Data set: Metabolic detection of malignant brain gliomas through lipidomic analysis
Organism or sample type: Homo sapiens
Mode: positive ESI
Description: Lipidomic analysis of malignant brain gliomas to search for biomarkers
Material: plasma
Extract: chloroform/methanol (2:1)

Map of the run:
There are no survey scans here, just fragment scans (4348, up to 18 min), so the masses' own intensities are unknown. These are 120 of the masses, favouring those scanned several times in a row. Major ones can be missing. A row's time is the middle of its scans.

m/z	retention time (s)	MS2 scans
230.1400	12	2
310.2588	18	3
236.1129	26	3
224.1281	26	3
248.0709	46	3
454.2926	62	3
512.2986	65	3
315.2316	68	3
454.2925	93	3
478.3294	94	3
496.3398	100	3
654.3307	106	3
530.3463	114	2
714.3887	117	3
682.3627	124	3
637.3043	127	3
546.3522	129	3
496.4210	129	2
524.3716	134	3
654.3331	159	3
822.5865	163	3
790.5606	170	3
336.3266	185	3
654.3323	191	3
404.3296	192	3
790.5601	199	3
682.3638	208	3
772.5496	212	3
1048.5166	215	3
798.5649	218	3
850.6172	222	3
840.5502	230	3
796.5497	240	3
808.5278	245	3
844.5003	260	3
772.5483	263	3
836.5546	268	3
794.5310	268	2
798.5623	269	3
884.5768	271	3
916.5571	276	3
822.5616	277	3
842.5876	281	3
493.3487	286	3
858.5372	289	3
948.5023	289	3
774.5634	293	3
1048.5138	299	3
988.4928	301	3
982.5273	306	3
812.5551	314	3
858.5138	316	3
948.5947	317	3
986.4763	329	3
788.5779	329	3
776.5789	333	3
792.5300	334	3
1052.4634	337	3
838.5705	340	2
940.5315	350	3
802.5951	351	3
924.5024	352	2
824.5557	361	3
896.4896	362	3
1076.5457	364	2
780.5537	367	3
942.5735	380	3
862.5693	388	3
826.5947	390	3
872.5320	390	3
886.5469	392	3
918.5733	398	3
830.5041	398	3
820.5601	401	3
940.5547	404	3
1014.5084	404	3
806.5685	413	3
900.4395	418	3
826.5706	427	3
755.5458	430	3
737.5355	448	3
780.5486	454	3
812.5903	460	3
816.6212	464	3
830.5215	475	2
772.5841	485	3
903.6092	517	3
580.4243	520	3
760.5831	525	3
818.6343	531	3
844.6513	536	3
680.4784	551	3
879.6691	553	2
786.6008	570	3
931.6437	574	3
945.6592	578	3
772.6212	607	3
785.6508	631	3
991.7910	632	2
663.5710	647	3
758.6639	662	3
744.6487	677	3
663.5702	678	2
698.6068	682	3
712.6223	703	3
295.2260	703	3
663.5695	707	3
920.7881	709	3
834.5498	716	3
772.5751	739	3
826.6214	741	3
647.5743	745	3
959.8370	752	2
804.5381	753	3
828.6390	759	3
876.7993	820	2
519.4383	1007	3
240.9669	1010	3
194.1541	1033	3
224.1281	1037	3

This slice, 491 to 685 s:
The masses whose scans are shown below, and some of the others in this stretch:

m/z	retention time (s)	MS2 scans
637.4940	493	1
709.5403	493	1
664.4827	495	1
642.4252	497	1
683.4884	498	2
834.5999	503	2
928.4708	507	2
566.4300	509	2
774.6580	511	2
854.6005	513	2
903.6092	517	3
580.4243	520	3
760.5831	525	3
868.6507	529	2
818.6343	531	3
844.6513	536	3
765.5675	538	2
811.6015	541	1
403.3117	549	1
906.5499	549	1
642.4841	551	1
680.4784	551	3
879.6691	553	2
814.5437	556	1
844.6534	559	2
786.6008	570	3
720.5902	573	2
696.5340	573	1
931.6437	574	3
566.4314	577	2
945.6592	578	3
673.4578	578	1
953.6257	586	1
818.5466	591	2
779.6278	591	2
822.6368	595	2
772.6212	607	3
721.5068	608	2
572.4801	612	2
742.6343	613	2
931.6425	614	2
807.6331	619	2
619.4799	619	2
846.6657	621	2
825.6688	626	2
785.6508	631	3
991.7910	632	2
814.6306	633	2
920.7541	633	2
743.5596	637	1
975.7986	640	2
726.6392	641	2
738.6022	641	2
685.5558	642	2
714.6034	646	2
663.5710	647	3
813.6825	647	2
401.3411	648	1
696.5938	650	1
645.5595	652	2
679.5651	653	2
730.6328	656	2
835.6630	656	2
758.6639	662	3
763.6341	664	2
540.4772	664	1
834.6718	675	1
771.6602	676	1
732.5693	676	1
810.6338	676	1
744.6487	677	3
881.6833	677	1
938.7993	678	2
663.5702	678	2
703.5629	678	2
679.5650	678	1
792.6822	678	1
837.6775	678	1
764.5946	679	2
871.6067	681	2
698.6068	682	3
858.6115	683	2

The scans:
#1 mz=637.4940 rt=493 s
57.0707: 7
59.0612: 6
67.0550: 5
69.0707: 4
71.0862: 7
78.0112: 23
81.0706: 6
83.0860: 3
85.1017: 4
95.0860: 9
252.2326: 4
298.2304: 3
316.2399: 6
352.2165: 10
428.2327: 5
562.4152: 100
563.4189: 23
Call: By mass alone: 95.0860 C7H11+, 81.0706 C6H9+, 71.0862 C5H11+, 59.0612 C2H7N2+, 57.0707 C4H9+. Formula candidates: C40H65N2O4+ 0.14.

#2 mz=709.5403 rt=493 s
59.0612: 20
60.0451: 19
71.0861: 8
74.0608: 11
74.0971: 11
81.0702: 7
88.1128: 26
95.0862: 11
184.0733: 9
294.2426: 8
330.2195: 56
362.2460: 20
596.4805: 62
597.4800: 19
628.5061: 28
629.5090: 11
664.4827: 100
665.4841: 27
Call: Precursor loses C2H7N to 664.4827. By mass alone: 95.0862 C7H11+, 88.1128 C5H14N+, 81.0702 C6H9+, 74.0971 C4H12N+, 74.0608 C3H8NO+, 71.0861 C5H11+, 60.0451 C2H6NO+, 59.0612 C2H7N2+.

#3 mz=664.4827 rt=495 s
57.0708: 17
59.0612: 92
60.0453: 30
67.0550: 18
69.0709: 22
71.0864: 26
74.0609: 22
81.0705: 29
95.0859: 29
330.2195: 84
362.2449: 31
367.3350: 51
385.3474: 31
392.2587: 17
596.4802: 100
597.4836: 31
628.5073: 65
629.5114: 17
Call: Precursor loses HCl to 628.5073. By mass alone: 95.0859 C7H11+, 81.0705 C6H9+, 74.0609 C3H8NO+, 71.0864 C5H11+, 69.0709 C5H9+, 67.0550 C5H7+, 60.0453 C2H6NO+, 59.0612 C2H7N2+, 57.0708 C4H9+.

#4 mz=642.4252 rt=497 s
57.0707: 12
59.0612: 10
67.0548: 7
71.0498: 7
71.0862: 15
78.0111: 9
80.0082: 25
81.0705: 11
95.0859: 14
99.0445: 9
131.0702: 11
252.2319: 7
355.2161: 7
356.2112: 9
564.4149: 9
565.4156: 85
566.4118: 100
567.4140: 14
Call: By mass alone: 95.0859 C7H11+, 81.0705 C6H9+, 71.0862 C5H11+, 71.0498 C4H7O+, 67.0548 C5H7+, 59.0612 C2H7N2+, 57.0707 C4H9+.

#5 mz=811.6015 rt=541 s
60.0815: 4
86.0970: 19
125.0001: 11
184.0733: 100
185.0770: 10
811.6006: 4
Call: Probably PC 38:4, C46H84NO8P, as [M+H]+. What was isolated is the M+1 isotope of that ion.

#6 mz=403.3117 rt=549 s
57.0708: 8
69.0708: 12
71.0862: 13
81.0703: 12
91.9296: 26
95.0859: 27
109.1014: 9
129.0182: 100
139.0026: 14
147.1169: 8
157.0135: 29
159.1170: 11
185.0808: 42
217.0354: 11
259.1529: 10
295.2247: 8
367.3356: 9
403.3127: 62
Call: By mass alone: 159.1170 C12H15+, 147.1169 C11H15+, 109.1014 C8H13+, 95.0859 C7H11+, 81.0703 C6H9+, 71.0862 C5H11+, 69.0708 C5H9+, 57.0708 C4H9+.

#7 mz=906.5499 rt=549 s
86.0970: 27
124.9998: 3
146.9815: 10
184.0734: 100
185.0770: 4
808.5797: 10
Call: Precursor loses H3PO4 to 808.5797. By mass alone: 86.0970 C5H12N+.

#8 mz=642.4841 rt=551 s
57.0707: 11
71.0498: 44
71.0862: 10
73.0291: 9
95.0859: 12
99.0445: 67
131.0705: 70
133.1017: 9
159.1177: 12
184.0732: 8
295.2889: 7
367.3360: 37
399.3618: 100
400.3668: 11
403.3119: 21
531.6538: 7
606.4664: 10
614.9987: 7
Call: By mass alone: 159.1177 C12H15+, 133.1017 C10H13+, 95.0859 C7H11+, 73.0291 C3H5O2+, 71.0862 C5H11+, 71.0498 C4H7O+, 57.0707 C4H9+.

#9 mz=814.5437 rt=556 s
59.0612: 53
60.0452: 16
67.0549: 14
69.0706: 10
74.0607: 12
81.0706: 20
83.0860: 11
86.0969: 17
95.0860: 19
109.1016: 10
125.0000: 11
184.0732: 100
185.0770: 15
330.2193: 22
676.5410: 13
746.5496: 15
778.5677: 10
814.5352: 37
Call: Precursor loses HCl to 778.5677. By mass alone: 109.1016 C8H13+, 95.0860 C7H11+, 86.0969 C5H12N+, 83.0860 C6H11+, 81.0706 C6H9+, 74.0607 C3H8NO+, 69.0706 C5H9+, 67.0549 C5H7+, 60.0452 C2H6NO+, 59.0612 C2H7N2+.

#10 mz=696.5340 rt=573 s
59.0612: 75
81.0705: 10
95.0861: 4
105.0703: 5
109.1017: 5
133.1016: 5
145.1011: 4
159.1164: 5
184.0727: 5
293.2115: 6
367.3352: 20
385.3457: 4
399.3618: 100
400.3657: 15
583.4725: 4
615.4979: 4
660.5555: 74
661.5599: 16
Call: By mass alone: 105.0703 C8H9+, 81.0705 C6H9+, 59.0612 C2H7N2+.

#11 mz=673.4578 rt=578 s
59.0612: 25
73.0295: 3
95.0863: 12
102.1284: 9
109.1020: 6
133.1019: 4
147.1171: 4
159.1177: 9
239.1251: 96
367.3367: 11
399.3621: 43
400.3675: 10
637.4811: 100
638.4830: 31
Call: Precursor loses HCl to 637.4811. By mass alone: 159.1177 C12H15+, 109.1020 C8H13+, 102.1284 C6H16N+, 95.0863 C7H11+, 59.0612 C2H7N2+.

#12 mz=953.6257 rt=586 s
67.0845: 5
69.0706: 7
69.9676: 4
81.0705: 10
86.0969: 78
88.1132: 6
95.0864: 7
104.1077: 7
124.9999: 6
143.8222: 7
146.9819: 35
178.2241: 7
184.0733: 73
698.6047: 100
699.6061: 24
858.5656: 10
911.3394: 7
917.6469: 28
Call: By mass alone: 104.1077 C5H14NO+, 95.0864 C7H11+, 88.1132 C5H14N+, 86.0969 C5H12N+, 81.0705 C6H9+, 69.0706 C5H9+.

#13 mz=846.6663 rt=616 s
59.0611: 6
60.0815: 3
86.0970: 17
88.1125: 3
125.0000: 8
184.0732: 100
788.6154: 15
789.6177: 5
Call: By mass alone: 86.0970 C5H12N+, 59.0611 C2H7N2+.

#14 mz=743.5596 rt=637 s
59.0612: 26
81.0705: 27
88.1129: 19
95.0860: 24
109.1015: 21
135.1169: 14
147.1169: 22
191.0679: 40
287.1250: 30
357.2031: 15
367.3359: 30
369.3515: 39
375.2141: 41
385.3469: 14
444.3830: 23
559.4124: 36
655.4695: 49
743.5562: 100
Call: Best ion formula, uncertain: C47H76NaO5+.
Annotated peaks:
81.0705: C6H9+
95.0860: C7H11+
109.1015: C8H13+
135.1169: C10H15+
147.1169: C11H15+
191.0679: C9H12NaO3+
287.1250: C15H20NaO4+
357.2031: C20H30NaO4+
655.4695: C42H64NaO4+ (C5H12O lost)
743.5562: C47H76NaO5+ precursor

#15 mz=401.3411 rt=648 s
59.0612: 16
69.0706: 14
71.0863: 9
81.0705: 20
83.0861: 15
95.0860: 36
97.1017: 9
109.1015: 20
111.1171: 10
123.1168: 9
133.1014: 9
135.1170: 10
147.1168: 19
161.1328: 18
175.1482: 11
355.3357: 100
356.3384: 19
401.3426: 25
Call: C27H45O2+; most likely C27H44O2 as [M+H]+. No structure assigned. Likely class: Steroids and steroid derivatives.
Annotated peaks:
69.0706: C5H9+
71.0863: C5H11+
81.0705: C6H9+
83.0861: C6H11+
95.0860: C7H11+
97.1017: C7H13+
109.1015: C8H13+
111.1171: C8H15+
123.1168: C9H15+
133.1014: C10H13+
135.1170: C10H15+
147.1168: C11H15+
161.1328: C12H17+
175.1482: C13H19+
355.3357: C26H43+ (CH2O2 lost)
401.3426: C27H45O2+ precursor

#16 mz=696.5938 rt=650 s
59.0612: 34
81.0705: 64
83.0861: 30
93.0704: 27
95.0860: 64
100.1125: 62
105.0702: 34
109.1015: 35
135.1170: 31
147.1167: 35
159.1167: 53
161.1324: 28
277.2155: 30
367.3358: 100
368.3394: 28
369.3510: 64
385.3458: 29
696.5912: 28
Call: The ion is C45H78NO4+. Likely class: Steroids and steroid derivatives.
Annotated peaks:
81.0705: C6H9+
83.0861: C6H11+
93.0704: C7H9+
95.0860: C7H11+
105.0702: C8H9+
109.1015: C8H13+
135.1170: C10H15+
147.1167: C11H15+
159.1167: C12H15+
161.1324: C12H17+
277.2155: C18H29O2+
367.3358: C27H43+
369.3510: C27H45+
385.3458: C27H45O+
696.5912: C45H78NO4+ precursor

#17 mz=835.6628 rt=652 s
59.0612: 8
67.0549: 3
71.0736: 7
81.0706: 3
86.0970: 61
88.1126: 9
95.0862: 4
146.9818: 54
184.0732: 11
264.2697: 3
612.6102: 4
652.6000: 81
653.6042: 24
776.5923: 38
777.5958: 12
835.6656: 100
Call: The ion is C47H93N2NaO6P+. Likely class: Sphingolipids.
Annotated peaks:
59.0612: C2H7N2+
86.0970: C5H12N+
88.1126: C5H14N+
95.0862: C7H11+
146.9818: C2H5NaO4P+
776.5923: C44H84NNaO6P+ (C3H9N lost)
835.6656: C47H93N2NaO6P+ precursor

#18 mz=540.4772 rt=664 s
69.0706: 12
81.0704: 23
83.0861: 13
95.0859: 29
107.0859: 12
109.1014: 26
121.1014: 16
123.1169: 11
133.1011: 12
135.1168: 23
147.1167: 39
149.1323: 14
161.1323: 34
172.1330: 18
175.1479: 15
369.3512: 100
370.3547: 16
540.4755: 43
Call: C36H62NO2+; most likely C36H61NO2 as [M+H]+. No structure assigned.
Annotated peaks:
69.0706: C5H9+
81.0704: C6H9+
83.0861: C6H11+
95.0859: C7H11+
107.0859: C8H11+
109.1014: C8H13+
121.1014: C9H13+
123.1169: C9H15+
133.1011: C10H13+
135.1168: C10H15+
147.1167: C11H15+
149.1323: C11H17+
161.1323: C12H17+
172.1330: C9H18NO2+
175.1479: C13H19+
369.3512: C27H45+
540.4755: C36H62NO2+ precursor
Ranked candidates for C36H61NO2 [M+H]+:
CC(C)CCCC(C)C1CCC2C3CC=C4CC(NCC5(CC(=O)O)CCCCC5)CCC4(C)C3CCC12C (in silico), p=9%
CC(C)CCCC(C)C1CCC2C3CC=C4CC(OC(=O)CC5(CN)CCCCC5)CCC4(C)C3CCC12C (in silico), p=6%
none of these, p=85%

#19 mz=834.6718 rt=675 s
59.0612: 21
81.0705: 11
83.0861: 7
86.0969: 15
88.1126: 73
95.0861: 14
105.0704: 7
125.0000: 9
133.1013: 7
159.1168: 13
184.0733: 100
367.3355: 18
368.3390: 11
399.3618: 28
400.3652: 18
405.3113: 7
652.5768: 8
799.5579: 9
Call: Probably PC O-42:4, C50H94NO7P, as [M+H-H2O]+.
Annotated peaks:
81.0705: C6H9+
83.0861: C6H11+
86.0969: C5H12N+
88.1126: C5H14N+
95.0861: C7H11+
105.0704: C8H9+
125.0000: C2H6O4P+
133.1013: C10H13+
159.1168: C12H15+
367.3355: C27H43+
399.3618: C28H47O+
405.3113: C22H46O4P+
652.5768: C40H79NO3P+

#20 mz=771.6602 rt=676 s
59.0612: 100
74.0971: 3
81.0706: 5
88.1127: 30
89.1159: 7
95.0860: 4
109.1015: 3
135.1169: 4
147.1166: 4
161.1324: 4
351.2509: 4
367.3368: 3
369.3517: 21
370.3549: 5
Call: Best ion formula, uncertain: C48H87N2O5+. Another ion of the same compound would help confirm this.
Annotated peaks:
59.0612: C2H7N2+
81.0706: C6H9+
88.1127: C5H14N+
95.0860: C7H11+
135.1169: C10H15+
147.1166: C11H15+
369.3517: C27H45+

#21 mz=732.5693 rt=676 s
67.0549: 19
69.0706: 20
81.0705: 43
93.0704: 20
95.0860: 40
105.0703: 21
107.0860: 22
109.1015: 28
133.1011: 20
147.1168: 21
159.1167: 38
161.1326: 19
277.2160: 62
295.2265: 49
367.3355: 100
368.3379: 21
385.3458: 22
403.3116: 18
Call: By mass alone: 161.1326 C12H17+, 159.1167 C12H15+, 147.1168 C11H15+, 133.1011 C10H13+, 109.1015 C8H13+, 107.0860 C8H11+, 105.0703 C8H9+, 95.0860 C7H11+, 93.0704 C7H9+, 81.0705 C6H9+, 69.0706 C5H9+, 67.0549 C5H7+.

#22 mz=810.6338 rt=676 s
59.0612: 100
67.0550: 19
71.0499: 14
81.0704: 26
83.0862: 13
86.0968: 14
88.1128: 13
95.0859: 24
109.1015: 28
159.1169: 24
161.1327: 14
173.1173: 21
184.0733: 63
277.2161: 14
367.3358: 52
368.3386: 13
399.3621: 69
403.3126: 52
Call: Formula only (level 4): ion C47H89NO7P+; adduct uncertain.
Annotated peaks:
67.0550: C5H7+
71.0499: C4H7O+
81.0704: C6H9+
83.0862: C6H11+
86.0968: C5H12N+
88.1128: C5H14N+
95.0859: C7H11+
109.1015: C8H13+
159.1169: C12H15+
161.1327: C12H17+
173.1173: C9H17O3+
277.2161: C18H29O2+
367.3358: C27H43+
399.3621: C28H47O+

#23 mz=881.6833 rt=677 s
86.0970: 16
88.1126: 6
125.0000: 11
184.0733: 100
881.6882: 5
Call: By mass alone: 88.1126 C5H14N+, 86.0970 C5H12N+.

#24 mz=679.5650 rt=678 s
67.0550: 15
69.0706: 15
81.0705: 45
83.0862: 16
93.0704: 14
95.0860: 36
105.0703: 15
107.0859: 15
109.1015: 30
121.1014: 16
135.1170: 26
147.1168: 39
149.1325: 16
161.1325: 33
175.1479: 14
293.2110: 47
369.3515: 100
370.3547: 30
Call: Best ion formula, uncertain: C45H75O4+.
Annotated peaks:
67.0550: C5H7+
69.0706: C5H9+
81.0705: C6H9+
83.0862: C6H11+
93.0704: C7H9+
95.0860: C7H11+
105.0703: C8H9+
107.0859: C8H11+
109.1015: C8H13+
121.1014: C9H13+
135.1170: C10H15+
147.1168: C11H15+
149.1325: C11H17+
161.1325: C12H17+
175.1479: C13H19+
293.2110: C18H29O3+
369.3515: C27H45+

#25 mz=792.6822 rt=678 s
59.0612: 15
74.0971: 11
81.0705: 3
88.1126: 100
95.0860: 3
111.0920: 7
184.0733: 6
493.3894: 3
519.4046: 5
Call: By mass alone: 111.0920 C6H11N2+, 88.1126 C5H14N+, 74.0971 C4H12N+, 59.0612 C2H7N2+.

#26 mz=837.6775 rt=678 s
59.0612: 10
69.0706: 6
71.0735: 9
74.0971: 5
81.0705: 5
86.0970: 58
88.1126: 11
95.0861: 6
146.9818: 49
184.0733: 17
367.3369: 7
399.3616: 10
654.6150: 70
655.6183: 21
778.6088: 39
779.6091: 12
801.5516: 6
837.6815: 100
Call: C47H95N2NaO6P+; most likely C47H95N2O6P as [M+Na]+. No structure assigned. Likely class: Sphingolipids.
Annotated peaks:
59.0612: C2H7N2+
69.0706: C5H9+
74.0971: C4H12N+
81.0705: C6H9+
86.0970: C5H12N+
88.1126: C5H14N+
95.0861: C7H11+
146.9818: C2H5NaO4P+
778.6088: C44H86NNaO6P+ (C3H9N lost)
779.6091: C43H85N2NaO6P+ (C4H10 lost)
837.6815: C47H95N2NaO6P+ precursor

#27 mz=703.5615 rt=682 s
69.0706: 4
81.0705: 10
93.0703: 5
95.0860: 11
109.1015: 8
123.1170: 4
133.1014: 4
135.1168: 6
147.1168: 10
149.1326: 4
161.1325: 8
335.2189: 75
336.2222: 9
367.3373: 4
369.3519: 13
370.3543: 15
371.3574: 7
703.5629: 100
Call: C45H76NaO4+; most likely C45H76O4 as [M+Na]+. No structure assigned. Likely class: Steroids and steroid derivatives. A better scan would help confirm this.
Annotated peaks:
69.0706: C5H9+
81.0705: C6H9+
93.0703: C7H9+
95.0860: C7H11+
109.1015: C8H13+
123.1170: C9H15+
133.1014: C10H13+
135.1168: C10H15+
147.1168: C11H15+
149.1326: C11H17+
161.1325: C12H17+
335.2189: C18H32NaO4+
703.5629: C45H76NaO4+ precursor

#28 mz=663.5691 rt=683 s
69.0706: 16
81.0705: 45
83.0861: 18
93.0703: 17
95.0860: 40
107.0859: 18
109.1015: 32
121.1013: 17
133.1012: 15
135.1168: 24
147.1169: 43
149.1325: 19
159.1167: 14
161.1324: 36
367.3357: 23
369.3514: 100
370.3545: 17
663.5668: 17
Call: Comes out with scan 27, and the two masses fit one molecule, C45H76O4, as [M+Na]+ there and [M+H-H2O]+ here. That would make the ion C45H75O3+.
Annotated peaks:
69.0706: C5H9+
81.0705: C6H9+
83.0861: C6H11+
93.0703: C7H9+
95.0860: C7H11+
107.0859: C8H11+
109.1015: C8H13+
121.1013: C9H13+
133.1012: C10H13+
135.1168: C10H15+
147.1169: C11H15+
149.1325: C11H17+
159.1167: C12H15+
161.1324: C12H17+
367.3357: C27H43+
369.3514: C27H45+
663.5668: C45H75O3+ precursor

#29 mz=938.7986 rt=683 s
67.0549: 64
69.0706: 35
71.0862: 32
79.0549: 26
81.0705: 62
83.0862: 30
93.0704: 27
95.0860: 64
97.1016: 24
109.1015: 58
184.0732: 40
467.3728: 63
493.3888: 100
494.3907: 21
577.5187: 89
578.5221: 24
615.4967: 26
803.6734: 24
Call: By mass alone: 109.1015 C8H13+, 97.1016 C7H13+, 95.0860 C7H11+, 93.0704 C7H9+, 83.0862 C6H11+, 81.0705 C6H9+, 79.0549 C6H7+, 71.0862 C5H11+, 69.0706 C5H9+, 67.0549 C5H7+.

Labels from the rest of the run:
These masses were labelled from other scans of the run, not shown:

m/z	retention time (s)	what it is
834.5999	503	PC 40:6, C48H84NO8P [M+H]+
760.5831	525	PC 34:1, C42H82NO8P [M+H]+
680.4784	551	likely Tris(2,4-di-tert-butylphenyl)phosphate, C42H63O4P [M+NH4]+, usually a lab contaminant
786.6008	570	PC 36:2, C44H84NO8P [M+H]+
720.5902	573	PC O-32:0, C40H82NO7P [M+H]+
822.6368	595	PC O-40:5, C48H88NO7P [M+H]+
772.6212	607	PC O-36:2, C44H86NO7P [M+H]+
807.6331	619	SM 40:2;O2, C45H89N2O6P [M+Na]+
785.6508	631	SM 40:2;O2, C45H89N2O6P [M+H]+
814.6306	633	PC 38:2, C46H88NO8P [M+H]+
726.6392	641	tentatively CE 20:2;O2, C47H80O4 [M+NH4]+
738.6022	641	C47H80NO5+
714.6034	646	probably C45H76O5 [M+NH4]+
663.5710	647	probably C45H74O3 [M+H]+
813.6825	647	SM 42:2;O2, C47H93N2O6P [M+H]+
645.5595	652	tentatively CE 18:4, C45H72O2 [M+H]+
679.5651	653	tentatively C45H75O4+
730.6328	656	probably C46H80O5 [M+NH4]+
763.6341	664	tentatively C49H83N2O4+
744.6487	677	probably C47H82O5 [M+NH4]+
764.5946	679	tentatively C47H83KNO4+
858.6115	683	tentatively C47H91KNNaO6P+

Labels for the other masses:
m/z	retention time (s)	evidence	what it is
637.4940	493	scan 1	unassigned
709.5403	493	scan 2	unassigned
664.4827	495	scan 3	unassigned
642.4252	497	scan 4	unassigned
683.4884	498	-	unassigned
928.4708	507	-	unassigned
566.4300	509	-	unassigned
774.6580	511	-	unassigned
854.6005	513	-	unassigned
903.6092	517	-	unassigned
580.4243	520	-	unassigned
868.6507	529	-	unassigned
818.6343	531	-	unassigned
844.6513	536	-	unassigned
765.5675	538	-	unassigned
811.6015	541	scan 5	perhaps an isotope peak of C46H85NO8P+
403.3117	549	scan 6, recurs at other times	unassigned (perhaps background, or a peak's tail)
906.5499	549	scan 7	unassigned
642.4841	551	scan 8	unassigned
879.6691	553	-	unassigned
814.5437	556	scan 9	unassigned
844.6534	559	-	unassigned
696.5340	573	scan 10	unassigned
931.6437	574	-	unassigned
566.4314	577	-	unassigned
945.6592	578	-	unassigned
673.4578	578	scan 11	unassigned
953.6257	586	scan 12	unassigned
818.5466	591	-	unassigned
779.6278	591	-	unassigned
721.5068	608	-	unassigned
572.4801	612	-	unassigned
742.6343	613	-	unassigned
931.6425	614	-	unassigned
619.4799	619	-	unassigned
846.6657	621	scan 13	unassigned
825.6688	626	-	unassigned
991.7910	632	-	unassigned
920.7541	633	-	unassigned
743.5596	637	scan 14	tentatively C47H76NaO5+
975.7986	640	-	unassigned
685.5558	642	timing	probably [M+Na]+ of the molecule that gives 663.5710 (C45H74O3)
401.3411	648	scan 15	probably C27H44O2 [M+H]+
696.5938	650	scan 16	C45H78NO4+
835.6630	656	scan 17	C47H93N2NaO6P+
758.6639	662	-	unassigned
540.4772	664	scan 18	probably C36H61NO2 [M+H]+
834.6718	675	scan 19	likely PC O-42:4, C50H94NO7P [M+H-H2O]+
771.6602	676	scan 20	tentatively C48H87N2O5+
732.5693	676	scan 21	unassigned
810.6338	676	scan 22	C47H89NO7P+
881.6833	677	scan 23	unassigned
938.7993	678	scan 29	unassigned
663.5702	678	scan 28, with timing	probably [M+H-H2O]+ of the molecule that gives 703.5629 (C45H76O4)
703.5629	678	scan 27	probably C45H76O4 [M+Na]+
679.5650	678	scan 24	tentatively C45H75O4+
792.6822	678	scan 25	unassigned
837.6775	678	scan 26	probably C47H95N2O6P [M+Na]+
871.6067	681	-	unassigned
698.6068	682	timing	probably [M+NH4]+ of the molecule that gives 703.5629 (C45H76O4)

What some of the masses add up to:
- At 647 s, 2 masses probably come from one molecule, C45H74O3: 663.5710 [M+H]+ and 685.5558 [M+Na]+.
- At 678 s, 3 masses probably come from one molecule, C45H76O4: 703.5629 [M+Na]+, 698.6068 [M+NH4]+ and 663.5702 [M+H-H2O]+.